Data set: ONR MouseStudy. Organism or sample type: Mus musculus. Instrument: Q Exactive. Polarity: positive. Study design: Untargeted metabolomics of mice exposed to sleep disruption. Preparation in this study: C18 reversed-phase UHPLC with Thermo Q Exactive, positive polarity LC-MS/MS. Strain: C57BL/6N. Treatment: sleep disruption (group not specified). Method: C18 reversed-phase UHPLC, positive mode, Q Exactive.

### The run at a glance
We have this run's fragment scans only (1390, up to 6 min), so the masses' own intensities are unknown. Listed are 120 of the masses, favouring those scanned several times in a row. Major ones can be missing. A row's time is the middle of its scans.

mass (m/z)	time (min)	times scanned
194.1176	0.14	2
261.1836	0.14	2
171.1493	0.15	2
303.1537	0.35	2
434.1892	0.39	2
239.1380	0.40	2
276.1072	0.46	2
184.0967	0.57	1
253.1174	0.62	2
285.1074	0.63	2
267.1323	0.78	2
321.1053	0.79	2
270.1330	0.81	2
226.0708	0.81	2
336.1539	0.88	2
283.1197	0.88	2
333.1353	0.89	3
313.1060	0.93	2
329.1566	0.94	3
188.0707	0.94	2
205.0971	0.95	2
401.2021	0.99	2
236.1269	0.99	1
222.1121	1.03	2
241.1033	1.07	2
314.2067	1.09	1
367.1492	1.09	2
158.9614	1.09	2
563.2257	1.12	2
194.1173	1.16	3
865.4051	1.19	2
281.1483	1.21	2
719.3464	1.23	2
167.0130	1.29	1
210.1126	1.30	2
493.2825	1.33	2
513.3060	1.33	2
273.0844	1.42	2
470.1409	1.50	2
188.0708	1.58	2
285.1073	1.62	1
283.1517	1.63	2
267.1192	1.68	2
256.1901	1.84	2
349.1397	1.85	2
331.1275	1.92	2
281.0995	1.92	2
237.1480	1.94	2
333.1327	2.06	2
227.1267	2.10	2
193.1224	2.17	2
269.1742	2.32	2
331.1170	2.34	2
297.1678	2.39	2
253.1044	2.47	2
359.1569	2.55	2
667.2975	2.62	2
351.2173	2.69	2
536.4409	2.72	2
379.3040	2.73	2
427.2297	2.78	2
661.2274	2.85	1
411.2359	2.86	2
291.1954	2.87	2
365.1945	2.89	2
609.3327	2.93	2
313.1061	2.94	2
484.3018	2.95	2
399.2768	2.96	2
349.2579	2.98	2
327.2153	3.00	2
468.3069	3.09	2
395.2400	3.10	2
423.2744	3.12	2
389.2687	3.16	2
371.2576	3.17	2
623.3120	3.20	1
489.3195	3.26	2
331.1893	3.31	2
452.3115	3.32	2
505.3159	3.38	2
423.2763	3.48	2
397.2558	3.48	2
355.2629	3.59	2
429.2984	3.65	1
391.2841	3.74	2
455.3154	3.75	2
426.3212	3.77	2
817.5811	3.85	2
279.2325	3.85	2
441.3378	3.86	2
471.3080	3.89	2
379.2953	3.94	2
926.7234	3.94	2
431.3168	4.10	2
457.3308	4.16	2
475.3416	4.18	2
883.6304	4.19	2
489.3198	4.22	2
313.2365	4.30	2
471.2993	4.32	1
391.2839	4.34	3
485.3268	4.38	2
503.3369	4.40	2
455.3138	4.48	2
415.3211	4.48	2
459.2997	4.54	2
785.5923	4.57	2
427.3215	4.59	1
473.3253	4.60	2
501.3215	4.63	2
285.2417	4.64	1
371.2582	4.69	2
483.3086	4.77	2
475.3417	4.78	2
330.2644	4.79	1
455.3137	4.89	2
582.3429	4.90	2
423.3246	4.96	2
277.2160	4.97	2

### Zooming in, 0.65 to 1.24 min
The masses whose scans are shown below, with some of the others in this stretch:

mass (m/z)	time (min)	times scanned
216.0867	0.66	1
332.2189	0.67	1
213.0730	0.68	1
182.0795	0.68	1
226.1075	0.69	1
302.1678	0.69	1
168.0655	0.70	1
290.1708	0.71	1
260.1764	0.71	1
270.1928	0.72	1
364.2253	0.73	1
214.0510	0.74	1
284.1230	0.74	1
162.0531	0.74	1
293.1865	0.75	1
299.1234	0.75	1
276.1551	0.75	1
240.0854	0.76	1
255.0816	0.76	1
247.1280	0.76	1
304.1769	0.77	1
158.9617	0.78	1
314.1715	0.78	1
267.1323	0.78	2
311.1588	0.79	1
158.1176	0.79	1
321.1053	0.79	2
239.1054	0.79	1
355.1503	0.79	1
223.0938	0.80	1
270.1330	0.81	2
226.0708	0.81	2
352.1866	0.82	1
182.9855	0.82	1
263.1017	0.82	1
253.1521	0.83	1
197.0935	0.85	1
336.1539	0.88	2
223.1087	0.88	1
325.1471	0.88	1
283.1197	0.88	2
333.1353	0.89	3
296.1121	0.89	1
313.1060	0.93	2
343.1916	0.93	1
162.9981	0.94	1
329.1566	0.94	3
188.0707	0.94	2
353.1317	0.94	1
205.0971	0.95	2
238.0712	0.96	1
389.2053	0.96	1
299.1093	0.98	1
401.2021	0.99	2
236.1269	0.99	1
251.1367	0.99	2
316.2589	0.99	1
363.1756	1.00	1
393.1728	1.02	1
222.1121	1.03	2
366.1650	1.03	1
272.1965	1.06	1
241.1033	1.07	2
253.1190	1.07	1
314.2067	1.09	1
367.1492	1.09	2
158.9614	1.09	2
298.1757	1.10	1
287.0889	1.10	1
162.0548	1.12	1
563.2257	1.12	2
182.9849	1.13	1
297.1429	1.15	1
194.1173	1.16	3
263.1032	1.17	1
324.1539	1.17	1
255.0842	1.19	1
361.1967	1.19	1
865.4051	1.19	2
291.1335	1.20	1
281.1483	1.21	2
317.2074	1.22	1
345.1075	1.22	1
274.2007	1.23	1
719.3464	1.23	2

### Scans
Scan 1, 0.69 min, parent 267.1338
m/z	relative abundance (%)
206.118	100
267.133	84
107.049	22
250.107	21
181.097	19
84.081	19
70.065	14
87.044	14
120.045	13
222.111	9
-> Ion C13H19N2O4+, likely [M+H]+ of C13H18N2O4; structure open. (p = 0.76).
Candidates for C13H18N2O4 [M+H]+, with the chance of each:
- 2-(4-aminobutanoylamino)-3-(4-hydroxyphenyl)propanoic acid, NCCCC(=O)NC(Cc1ccc(O)cc1)C(=O)O 41%
- CC(CC(N)=O)NC(Cc1ccc(O)cc1)C(=O)O 12%
- none of these 47%
Assigned peaks:
- m/z 70.065 C4H8N+
- m/z 84.081 C5H10N+
- m/z 87.044 C4H7O2+
- m/z 107.049 C7H7O+
- m/z 120.045 C7H6NO+
- m/z 181.097 C9H13N2O2+ (C4H6O2 lost)
- m/z 206.118 C12H16NO2+ (CH3NO2 lost)
- m/z 250.107 C13H16NO4+ (NH3 lost)
- m/z 267.133 precursor

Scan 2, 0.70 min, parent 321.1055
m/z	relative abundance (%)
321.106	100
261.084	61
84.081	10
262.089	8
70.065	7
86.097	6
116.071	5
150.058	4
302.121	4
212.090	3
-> Best ion formula, uncertain: C13H18N2NaO6+. This ion alone may not settle the call. (p = 0.57).
Assigned peaks:
- m/z 70.065 C4H8N+
- m/z 84.081 C5H10N+
- m/z 86.097 C5H12N+
- m/z 116.071 C5H10NO2+
- m/z 212.090 C8H15NNaO4+
- m/z 261.084 C11H14N2NaO4+ (C2H4O2 lost)
- m/z 321.106 precursor

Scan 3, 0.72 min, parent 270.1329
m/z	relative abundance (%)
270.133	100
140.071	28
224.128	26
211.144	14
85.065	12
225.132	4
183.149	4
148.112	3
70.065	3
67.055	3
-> Best ion formula, uncertain: C13H20NO5+. This ion alone may not settle the call. (p = 0.81).
Assigned peaks:
- m/z 67.055 C5H7+
- m/z 70.065 C4H8N+
- m/z 85.065 C5H9O+
- m/z 140.071 C7H10NO2+
- m/z 148.112 C10H14N+
- m/z 224.128 C12H18NO3+ (CH2O2 lost)
- m/z 270.133 precursor

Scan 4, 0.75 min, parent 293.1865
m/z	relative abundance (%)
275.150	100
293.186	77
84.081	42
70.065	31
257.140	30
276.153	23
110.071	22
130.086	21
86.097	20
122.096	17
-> Best ion formula, uncertain: C16H25N2O3+. This scan alone may not settle the call. (p = 0.69).
Assigned peaks:
- m/z 70.065 C4H8N+
- m/z 84.081 C5H10N+
- m/z 86.097 C5H12N+
- m/z 122.096 C8H12N+
- m/z 130.086 C6H12NO2+
- m/z 257.140 C16H19NO2+•
- m/z 293.186 precursor

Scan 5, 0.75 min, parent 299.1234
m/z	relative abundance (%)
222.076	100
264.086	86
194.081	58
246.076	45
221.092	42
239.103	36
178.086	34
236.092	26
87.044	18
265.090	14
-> Best ion formula, uncertain: C13H19N2O6+. This scan alone may not settle the call. (p = 0.83).
Assigned peaks:
- m/z 87.044 C4H7O2+
- m/z 178.086 C10H12NO2+
- m/z 194.081 C10H12NO3+
- m/z 221.092 C11H13N2O3+ (C2H6O3 lost)
- m/z 222.076 C11H12NO4+ (C2H7NO2 lost)
- m/z 236.092 C12H14NO4+ (CH5NO2 lost)
- m/z 239.103 C11H15N2O4+ (C2H4O2 lost)
- m/z 246.076 C13H12NO4+ (2 H2O + NH3 lost)
- m/z 264.086 C13H14NO5+ (H2O + NH3 lost)

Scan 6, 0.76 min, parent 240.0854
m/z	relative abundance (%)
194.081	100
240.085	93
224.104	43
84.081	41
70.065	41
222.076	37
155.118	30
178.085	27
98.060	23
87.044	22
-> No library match. No formula scored well. Neutral losses: CH2O2 to 194.081. Low-mass fragments fit 87.044 C4H7O2+, 84.081 C5H10N+, 70.065 C4H8N+.

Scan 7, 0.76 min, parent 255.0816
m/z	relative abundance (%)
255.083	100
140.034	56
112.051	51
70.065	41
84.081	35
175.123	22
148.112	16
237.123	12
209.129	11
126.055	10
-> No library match. No formula scored well. Low-mass fragments fit 148.112 C10H14N+, 140.034 C6H6NO3+, 126.055 C6H8NO2+, 84.081 C5H10N+, 70.065 C4H8N+.

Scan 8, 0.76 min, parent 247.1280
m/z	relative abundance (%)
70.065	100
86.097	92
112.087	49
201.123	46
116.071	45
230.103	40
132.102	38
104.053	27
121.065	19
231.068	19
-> Ion C10H19N2O5+, likely [M+H]+ of C10H18N2O5; structure open. (p = 0.92). Likely class: Carboxylic acids and derivatives.
Assigned peaks:
- m/z 70.065 C4H8N+
- m/z 86.097 C5H12N+
- m/z 116.071 C5H10NO2+
- m/z 121.065 C8H9O+
- m/z 132.102 C6H14NO2+
- m/z 201.123 C9H17N2O3+ (CH2O2 lost)
- m/z 230.103 C10H16NO5+ (NH3 lost)

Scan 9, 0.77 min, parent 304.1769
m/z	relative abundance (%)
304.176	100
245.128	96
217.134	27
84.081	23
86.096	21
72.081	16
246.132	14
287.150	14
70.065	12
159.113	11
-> [M+H]+ of C15H21N5O2; probably N=C(N)NCCCC1NC(=O)C(Cc2ccccc2)NC1=O or a near isomer. (p = 0.73). Likely class: Carboxylic acids and derivatives.
Assigned peaks:
- m/z 70.065 C4H8N+
- m/z 72.081 C4H10N+
- m/z 84.081 C5H10N+
- m/z 86.096 C5H12N+
- m/z 159.113 C7H15N2O2+
- m/z 217.134 C13H17N2O+ (C2H5N3O lost)
- m/z 245.128 C14H17N2O2+ (CH5N3 lost)
- m/z 287.150 C15H19N4O2+ (NH3 lost)
- m/z 304.176 precursor

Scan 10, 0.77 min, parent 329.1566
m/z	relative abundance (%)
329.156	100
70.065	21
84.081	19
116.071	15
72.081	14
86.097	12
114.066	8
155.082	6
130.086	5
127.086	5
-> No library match. No formula scored well. Low-mass fragments fit 116.071 C5H10NO2+, 86.097 C5H12N+, 84.081 C5H10N+, 72.081 C4H10N+, 70.065 C4H8N+.

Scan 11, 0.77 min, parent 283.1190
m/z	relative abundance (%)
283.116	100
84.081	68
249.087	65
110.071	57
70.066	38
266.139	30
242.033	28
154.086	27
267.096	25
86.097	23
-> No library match. No formula scored well. Low-mass fragments fit 86.097 C5H12N+, 84.081 C5H10N+, 70.066 C4H8N+.

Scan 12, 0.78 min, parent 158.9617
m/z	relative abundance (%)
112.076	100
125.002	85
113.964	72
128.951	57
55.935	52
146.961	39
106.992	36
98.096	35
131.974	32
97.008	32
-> Likely salt cluster ion. (p = 0.80)

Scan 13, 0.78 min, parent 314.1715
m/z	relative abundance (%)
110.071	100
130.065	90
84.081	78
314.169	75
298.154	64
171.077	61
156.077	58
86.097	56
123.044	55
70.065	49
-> Ion C14H24N3O5+, likely [M+H]+ of C14H23N3O5; structure open. This scan alone may not settle the call. (p = 0.72).
Assigned peaks:
- m/z 70.065 C4H8N+
- m/z 84.081 C5H10N+
- m/z 86.097 C5H12N+
- m/z 110.071 C5H8N3+
- m/z 123.044 C7H7O2+
- m/z 130.065 C9H8N+
- m/z 156.077 C6H10N3O2+
- m/z 171.077 C7H11N2O3+
- m/z 314.169 precursor

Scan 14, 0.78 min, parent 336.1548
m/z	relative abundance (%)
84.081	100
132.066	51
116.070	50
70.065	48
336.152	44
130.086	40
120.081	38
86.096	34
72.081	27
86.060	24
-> Ion C16H22N3O5+, likely [M+H]+ of C16H21N3O5; structure open. (p = 0.80). Likely class: Carboxylic acids and derivatives.
Candidates for C16H21N3O5 [M+H]+, with the chance of each:
- Gly-Tyr-Pro, NCC(=O)NC(Cc1ccc(O)cc1)C(=O)N1CCCC1C(=O)O 14%
- none of these 86%
Assigned peaks:
- m/z 70.065 C4H8N+
- m/z 72.081 C4H10N+
- m/z 84.081 C5H10N+
- m/z 86.060 C4H8NO+
- m/z 86.096 C5H12N+
- m/z 116.070 C5H10NO2+
- m/z 120.081 C8H10N+
- m/z 130.086 C6H12NO2+
- m/z 132.066 C5H10NO3+
- m/z 336.152 precursor

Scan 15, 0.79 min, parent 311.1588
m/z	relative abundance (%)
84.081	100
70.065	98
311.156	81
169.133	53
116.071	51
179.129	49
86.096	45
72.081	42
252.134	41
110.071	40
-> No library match. No formula scored well. Low-mass fragments fit 116.071 C5H10NO2+, 86.096 C5H12N+, 84.081 C5H10N+, 72.081 C4H10N+, 70.065 C4H8N+.

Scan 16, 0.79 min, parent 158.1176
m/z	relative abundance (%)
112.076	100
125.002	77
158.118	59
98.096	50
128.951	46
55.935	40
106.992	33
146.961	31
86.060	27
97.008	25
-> Ion C8H16NO2+, likely [M+H]+ of C8H15NO2; structure open.

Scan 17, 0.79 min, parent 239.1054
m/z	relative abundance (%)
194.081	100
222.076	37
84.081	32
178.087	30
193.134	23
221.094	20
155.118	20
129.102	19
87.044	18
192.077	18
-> Probably not a sample metabolite as such: calcium adduct ion, CaC7H21NO5+. (p = 0.53)

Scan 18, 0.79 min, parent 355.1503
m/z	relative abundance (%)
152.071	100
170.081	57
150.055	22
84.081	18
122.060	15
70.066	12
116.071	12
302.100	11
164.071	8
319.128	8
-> Ion C16H23N2O7+, likely [M+H]+ of C16H22N2O7; structure open. (p = 0.82).
Assigned peaks:
- m/z 70.066 C4H8N+
- m/z 84.081 C5H10N+
- m/z 116.071 C5H10NO2+
- m/z 122.060 C7H8NO+
- m/z 150.055 C8H8NO2+
- m/z 152.071 C8H10NO2+
- m/z 164.071 C9H10NO2+
- m/z 170.081 C8H12NO3+
- m/z 319.128 C16H19N2O5+ (2 H2O lost)

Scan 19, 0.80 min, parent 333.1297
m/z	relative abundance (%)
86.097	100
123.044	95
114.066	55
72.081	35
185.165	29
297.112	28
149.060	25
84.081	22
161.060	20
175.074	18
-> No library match. No formula scored well. Low-mass fragments fit 86.097 C5H12N+, 84.081 C5H10N+, 72.081 C4H10N+.

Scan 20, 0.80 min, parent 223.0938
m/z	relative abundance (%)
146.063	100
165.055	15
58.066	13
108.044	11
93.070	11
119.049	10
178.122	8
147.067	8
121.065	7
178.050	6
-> Best ion formula, uncertain: C10H16NaO4+. This ion alone may not settle the call. Much of the strong signal is not assigned to this ion.

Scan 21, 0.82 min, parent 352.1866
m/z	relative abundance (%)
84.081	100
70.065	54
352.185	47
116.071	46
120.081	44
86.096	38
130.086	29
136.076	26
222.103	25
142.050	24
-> Best ion formula, uncertain: C17H26N3O5+. (p = 0.59).
Assigned peaks:
- m/z 70.065 C4H8N+
- m/z 84.081 C5H10N+
- m/z 86.096 C5H12N+
- m/z 116.071 C5H10NO2+
- m/z 120.081 C8H10N+
- m/z 130.086 C6H12NO2+
- m/z 136.076 C8H10NO+
- m/z 142.050 C6H8NO3+
- m/z 222.103 C14H12N3+
- m/z 352.185 precursor

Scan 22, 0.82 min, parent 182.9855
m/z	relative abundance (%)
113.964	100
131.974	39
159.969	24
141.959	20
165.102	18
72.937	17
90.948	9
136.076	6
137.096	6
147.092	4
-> Likely inorganic or metal-containing ion. (p = 0.80)

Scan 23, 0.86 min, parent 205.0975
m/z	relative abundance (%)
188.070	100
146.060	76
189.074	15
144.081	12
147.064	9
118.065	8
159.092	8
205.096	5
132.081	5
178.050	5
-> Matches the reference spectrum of Tryptophan. Formula C11H12N2O2, ion [M+H]+, structure [nH]1cc(CC(N)C(=O)O)c2ccccc12. Alternative with the same formula: O=C(O)CNCc1c[nH]c2ccccc12. Compound class: Indoles and derivatives.
Assigned peaks:
- m/z 118.065 C8H8N+ (C3H5NO2 lost)
- m/z 132.081 C9H10N+ (C2H3NO2 lost)
- m/z 144.081 C10H10N+ (CH3NO2 lost)
- m/z 146.060 C9H8NO+ (C2H5NO lost)
- m/z 159.092 C10H11N2+ (CH2O2 lost)
- m/z 188.070 C11H10NO2+ (NH3 lost)
- m/z 205.096 precursor

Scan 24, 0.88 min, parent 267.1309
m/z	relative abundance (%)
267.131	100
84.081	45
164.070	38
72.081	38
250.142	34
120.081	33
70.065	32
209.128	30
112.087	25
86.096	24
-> Ion C11H20N2NaO4+, likely [M+Na]+ of C11H20N2O4; structure open. (p = 0.92). Likely class: Carboxylic acids and derivatives. This ion alone may not settle the call.
Assigned peaks:
- m/z 70.065 C4H8N+
- m/z 72.081 C4H10N+
- m/z 84.081 C5H10N+
- m/z 86.096 C5H12N+
- m/z 120.081 C8H10N+
- m/z 164.070 C9H10NO2+
- m/z 209.128 C11H17N2O2+
- m/z 267.131 precursor

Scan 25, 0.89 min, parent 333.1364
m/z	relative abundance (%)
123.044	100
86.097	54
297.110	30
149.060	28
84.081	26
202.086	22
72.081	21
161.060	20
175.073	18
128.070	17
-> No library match. No formula scored well. Low-mass fragments fit 86.097 C5H12N+, 84.081 C5H10N+, 72.081 C4H10N+.

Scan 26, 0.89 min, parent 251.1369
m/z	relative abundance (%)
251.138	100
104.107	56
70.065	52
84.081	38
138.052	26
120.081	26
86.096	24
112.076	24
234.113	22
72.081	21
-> Ion C11H20N2NaO3+, likely [M+Na]+ of C11H20N2O3; structure open. (p = 0.82). Likely class: Carboxylic acids and derivatives. This scan alone may not settle the call.
Assigned peaks:
- m/z 70.065 C4H8N+
- m/z 72.081 C4H10N+
- m/z 84.081 C5H10N+
- m/z 86.096 C5H12N+
- m/z 104.107 C5H14NO+
- m/z 112.076 C6H10NO+
- m/z 120.081 C8H10N+
- m/z 138.052 C5H9NNaO2+
- m/z 251.138 precursor

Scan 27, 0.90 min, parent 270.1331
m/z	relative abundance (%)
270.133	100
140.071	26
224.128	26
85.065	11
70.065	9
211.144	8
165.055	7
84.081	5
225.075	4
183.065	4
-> Best ion formula, uncertain: C13H20NO5+. This scan alone may not settle the call. (p = 0.73).
Assigned peaks:
- m/z 70.065 C4H8N+
- m/z 84.081 C5H10N+
- m/z 85.065 C5H9O+
- m/z 140.071 C7H10NO2+
- m/z 165.055 C9H9O3+
- m/z 183.065 C9H11O4+ (C4H9NO lost)
- m/z 224.128 C12H18NO3+ (CH2O2 lost)
- m/z 225.075 C11H13O5+ (C2H7N lost)
- m/z 270.133 precursor

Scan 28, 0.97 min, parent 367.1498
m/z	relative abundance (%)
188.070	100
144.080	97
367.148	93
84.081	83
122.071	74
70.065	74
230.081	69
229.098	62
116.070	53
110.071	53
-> Tentatively 1-beta-D-Glucopyranosyl-L-tryptophan, NC(Cc1cn(C2OC(CO)C(O)C(O)C2O)c2ccccc12)C(=O)O or a related isomer (C17H22N2O7, [M+H]+). (p = 0.70).
Candidates for C17H22N2O7 [M+H]+, with the chance of each:
- 1-beta-D-Glucopyranosyl-L-tryptophan, NC(Cc1cn(C2OC(CO)C(O)C(O)C2O)c2ccccc12)C(=O)O 21%
- Tryptophan 2-C-mannoside, NC(Cc1c(C2OC(CO)C(O)C(O)C2O)[nH]c2ccccc12)C(=O)O 7%
- none of these 72%
Assigned peaks:
- m/z 70.065 C4H8N+
- m/z 84.081 C5H10N+
- m/z 116.070 C5H10NO2+
- m/z 144.080 C10H10N+
- m/z 188.070 C11H10NO2+
- m/z 229.098 C13H13N2O2+
- m/z 230.081 C13H12NO3+
- m/z 367.148 precursor

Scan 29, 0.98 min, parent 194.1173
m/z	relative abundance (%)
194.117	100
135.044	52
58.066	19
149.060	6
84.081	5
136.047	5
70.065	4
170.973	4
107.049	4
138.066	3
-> [M]+ of C11H16NO2; best candidate, uncertain: (4-carboxyphenyl)methyl-trimethylazanium, C[N+](C)(C)Cc1ccc(C(=O)O)cc1. (p = 0.52).
Candidates for C11H16NO2 [M]+, with the chance of each:
- (4-carboxyphenyl)methyl-trimethylazanium, C[N+](C)(C)Cc1ccc(C(=O)O)cc1 52%
- (3-carboxyphenyl)methyl-trimethylazanium, C[N+](C)(C)Cc1cccc(C(=O)O)c1 6%
- none of these 42%
Assigned peaks:
- m/z 58.066 C3H8N+
- m/z 70.065 C4H8N+
- m/z 84.081 C5H10N+
- m/z 107.049 C7H7O+ (C4H9NO lost)
- m/z 135.044 C8H7O2+ (C3H9N lost)
- m/z 149.060 C9H9O2+ (C2H7N lost)
- m/z 194.117 precursor

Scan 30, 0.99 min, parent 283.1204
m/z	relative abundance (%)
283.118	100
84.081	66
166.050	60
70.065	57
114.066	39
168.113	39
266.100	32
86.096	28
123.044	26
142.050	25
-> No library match. Formula candidates: C14H20ClN2O2+, score 0.12. Low-mass fragments fit 86.096 C5H12N+, 84.081 C5H10N+, 70.065 C4H8N+.

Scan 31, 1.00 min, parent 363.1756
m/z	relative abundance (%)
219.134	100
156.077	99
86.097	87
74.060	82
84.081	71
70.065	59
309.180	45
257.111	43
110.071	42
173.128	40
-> Composition C15H27N2O8+; not identified further. This ion alone may not settle the call. (p = 0.90).
Assigned peaks:
- m/z 70.065 C4H8N+
- m/z 74.060 C3H8NO+
- m/z 84.081 C5H10N+
- m/z 86.097 C5H12N+
- m/z 173.128 C8H17N2O2+
- m/z 219.134 C9H19N2O4+

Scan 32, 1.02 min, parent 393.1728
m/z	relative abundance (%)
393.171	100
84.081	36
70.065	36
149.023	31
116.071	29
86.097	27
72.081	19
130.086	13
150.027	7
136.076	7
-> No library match. No formula scored well. Low-mass fragments fit 116.071 C5H10NO2+, 86.097 C5H12N+, 84.081 C5H10N+, 72.081 C4H10N+, 70.065 C4H8N+.

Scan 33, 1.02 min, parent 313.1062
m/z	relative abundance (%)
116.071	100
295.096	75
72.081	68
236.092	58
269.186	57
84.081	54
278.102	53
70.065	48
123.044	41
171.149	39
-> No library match. No formula scored well. Neutral losses: H2O to 295.096. Low-mass fragments fit 116.071 C5H10NO2+, 84.081 C5H10N+, 72.081 C4H10N+, 70.065 C4H8N+.

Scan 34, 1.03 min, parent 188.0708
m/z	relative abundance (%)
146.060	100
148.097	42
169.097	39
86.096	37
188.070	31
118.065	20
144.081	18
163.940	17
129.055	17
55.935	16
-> Elutes with scan 23, and together they fit one molecule, C11H12N2O2, as [M+H]+ there and [M+H-NH3]+ here. That would make the ion C11H10NO2+.

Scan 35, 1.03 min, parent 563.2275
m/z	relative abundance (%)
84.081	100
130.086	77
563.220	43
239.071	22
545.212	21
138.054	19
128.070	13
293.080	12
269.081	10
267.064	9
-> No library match. Formula candidates: C20H39N2O16+, score 0.12. Low-mass fragments fit 84.081 C5H10N+.

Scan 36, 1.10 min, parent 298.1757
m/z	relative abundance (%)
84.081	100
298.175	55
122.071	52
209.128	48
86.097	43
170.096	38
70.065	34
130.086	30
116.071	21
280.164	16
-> Ion C14H24N3O4+, likely [M+H]+ of C14H23N3O4; structure open. (p = 0.81).
Assigned peaks:
- m/z 70.065 C4H8N+
- m/z 84.081 C5H10N+
- m/z 86.097 C5H12N+
- m/z 116.071 C5H10NO2+
- m/z 122.071 C6H8N3+
- m/z 130.086 C6H12NO2+
- m/z 170.096 C12H12N+
- m/z 209.128 C11H17N2O2+ (C3H7NO2 lost)
- m/z 280.164 C14H22N3O3+ (H2O lost)
- m/z 298.175 precursor

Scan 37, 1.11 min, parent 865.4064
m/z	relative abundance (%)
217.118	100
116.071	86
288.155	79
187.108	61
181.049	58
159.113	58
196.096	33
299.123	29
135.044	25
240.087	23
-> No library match. No formula scored well. Low-mass fragments fit 116.071 C5H10NO2+.

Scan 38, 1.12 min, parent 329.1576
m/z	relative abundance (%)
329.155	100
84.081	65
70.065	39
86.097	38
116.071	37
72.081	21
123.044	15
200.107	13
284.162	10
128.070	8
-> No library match. No formula scored well. Low-mass fragments fit 116.071 C5H10NO2+, 86.097 C5H12N+, 84.081 C5H10N+, 72.081 C4H10N+, 70.065 C4H8N+.

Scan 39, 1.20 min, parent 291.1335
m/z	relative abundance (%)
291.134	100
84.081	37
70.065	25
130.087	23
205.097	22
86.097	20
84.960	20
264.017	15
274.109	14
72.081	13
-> Composition C15H19N2O4+; not identified further. (p = 0.91).
Assigned peaks:
- m/z 70.065 C4H8N+
- m/z 72.081 C4H10N+
- m/z 84.081 C5H10N+
- m/z 86.097 C5H12N+
- m/z 130.087 C6H12NO2+
- m/z 205.097 C11H13N2O2+ (C4H6O2 lost)
- m/z 274.109 C15H16NO4+ (NH3 lost)
- m/z 291.134 precursor

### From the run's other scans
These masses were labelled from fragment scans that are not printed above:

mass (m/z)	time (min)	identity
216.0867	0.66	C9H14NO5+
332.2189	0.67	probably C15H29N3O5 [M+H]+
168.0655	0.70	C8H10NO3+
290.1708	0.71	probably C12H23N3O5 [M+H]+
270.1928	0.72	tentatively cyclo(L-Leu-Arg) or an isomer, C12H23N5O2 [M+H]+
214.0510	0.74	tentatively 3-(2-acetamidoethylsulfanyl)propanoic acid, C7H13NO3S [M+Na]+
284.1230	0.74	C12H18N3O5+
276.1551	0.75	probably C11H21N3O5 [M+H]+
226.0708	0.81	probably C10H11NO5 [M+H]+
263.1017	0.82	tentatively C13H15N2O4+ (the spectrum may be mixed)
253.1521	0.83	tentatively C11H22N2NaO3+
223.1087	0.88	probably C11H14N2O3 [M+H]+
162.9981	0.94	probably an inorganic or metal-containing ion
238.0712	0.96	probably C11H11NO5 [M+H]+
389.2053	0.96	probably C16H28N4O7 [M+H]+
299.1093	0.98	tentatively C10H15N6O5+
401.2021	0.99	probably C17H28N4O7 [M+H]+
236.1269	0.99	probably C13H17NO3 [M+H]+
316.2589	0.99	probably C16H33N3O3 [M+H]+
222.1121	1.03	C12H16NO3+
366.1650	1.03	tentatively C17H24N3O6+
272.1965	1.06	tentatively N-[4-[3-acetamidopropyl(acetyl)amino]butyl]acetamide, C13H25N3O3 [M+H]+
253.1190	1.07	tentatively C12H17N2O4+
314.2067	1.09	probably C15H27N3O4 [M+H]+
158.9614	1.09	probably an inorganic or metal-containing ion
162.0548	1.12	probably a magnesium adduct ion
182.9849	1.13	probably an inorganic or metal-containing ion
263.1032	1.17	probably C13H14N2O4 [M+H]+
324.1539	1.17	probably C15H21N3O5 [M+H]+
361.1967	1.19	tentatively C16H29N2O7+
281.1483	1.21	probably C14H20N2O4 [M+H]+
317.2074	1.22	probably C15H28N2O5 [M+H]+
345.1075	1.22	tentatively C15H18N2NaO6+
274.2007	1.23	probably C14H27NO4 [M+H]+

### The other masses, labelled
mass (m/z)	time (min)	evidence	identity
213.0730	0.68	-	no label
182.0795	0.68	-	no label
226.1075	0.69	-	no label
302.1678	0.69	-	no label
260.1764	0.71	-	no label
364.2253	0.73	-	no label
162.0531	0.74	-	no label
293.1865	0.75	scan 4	tentatively C16H25N2O3+
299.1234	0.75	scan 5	tentatively C13H19N2O6+
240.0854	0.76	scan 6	no label
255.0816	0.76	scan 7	no label
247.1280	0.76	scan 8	probably C10H18N2O5 [M+H]+
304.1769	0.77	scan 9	likely N=C(N)NCCCC1NC(=O)C(Cc2ccccc2)NC1=O or an isomer, C15H21N5O2 [M+H]+
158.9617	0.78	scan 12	probably a salt cluster ion
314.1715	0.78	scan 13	probably C14H23N3O5 [M+H]+
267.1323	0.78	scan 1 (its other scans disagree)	probably C13H18N2O4 [M+H]+
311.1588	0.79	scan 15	no label
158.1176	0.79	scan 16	probably C8H15NO2 [M+H]+
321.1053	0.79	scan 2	tentatively C13H18N2NaO6+
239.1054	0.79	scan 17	probably a calcium adduct ion
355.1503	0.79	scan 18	probably C16H22N2O7 [M+H]+
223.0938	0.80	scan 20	tentatively C10H16NaO4+ (the spectrum may be mixed)
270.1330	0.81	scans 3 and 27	tentatively C13H20NO5+
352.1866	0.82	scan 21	tentatively C17H26N3O5+
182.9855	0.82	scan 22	probably an inorganic or metal-containing ion
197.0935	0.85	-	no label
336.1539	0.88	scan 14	probably C16H21N3O5 [M+H]+
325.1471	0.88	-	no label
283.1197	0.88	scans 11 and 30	no label
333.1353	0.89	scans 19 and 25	no label
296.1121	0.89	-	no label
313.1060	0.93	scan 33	no label
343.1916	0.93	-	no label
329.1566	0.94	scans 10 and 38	no label
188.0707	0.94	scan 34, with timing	probably [M+H-NH3]+ of the molecule that gives 205.0971 (putatively Tryptophan or an isomer)
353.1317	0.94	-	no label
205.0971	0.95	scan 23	putatively Tryptophan or an isomer, C11H12N2O2 [M+H]+
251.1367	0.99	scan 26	probably C11H20N2O3 [M+Na]+
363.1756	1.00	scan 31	probably C15H27N2O8+
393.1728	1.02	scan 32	no label
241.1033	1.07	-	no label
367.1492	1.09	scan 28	tentatively 1-beta-D-Glucopyranosyl-L-tryptophan or an isomer, C17H22N2O7 [M+H]+
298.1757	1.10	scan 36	probably C14H23N3O4 [M+H]+
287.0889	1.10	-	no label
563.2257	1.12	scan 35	no label
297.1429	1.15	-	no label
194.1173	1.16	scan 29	tentatively (4-carboxyphenyl)methyl-trimethylazanium, C11H16NO2 [M]+, usually a lab contaminant
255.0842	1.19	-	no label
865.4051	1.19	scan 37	no label
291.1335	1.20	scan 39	C15H19N2O4+
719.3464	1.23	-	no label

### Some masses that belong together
- At 0.95 min, 2 masses probably come from one molecule, putatively Tryptophan or an isomer (C11H12N2O2): 205.0971 [M+H]+ and 188.0707 [M+H-NH3]+.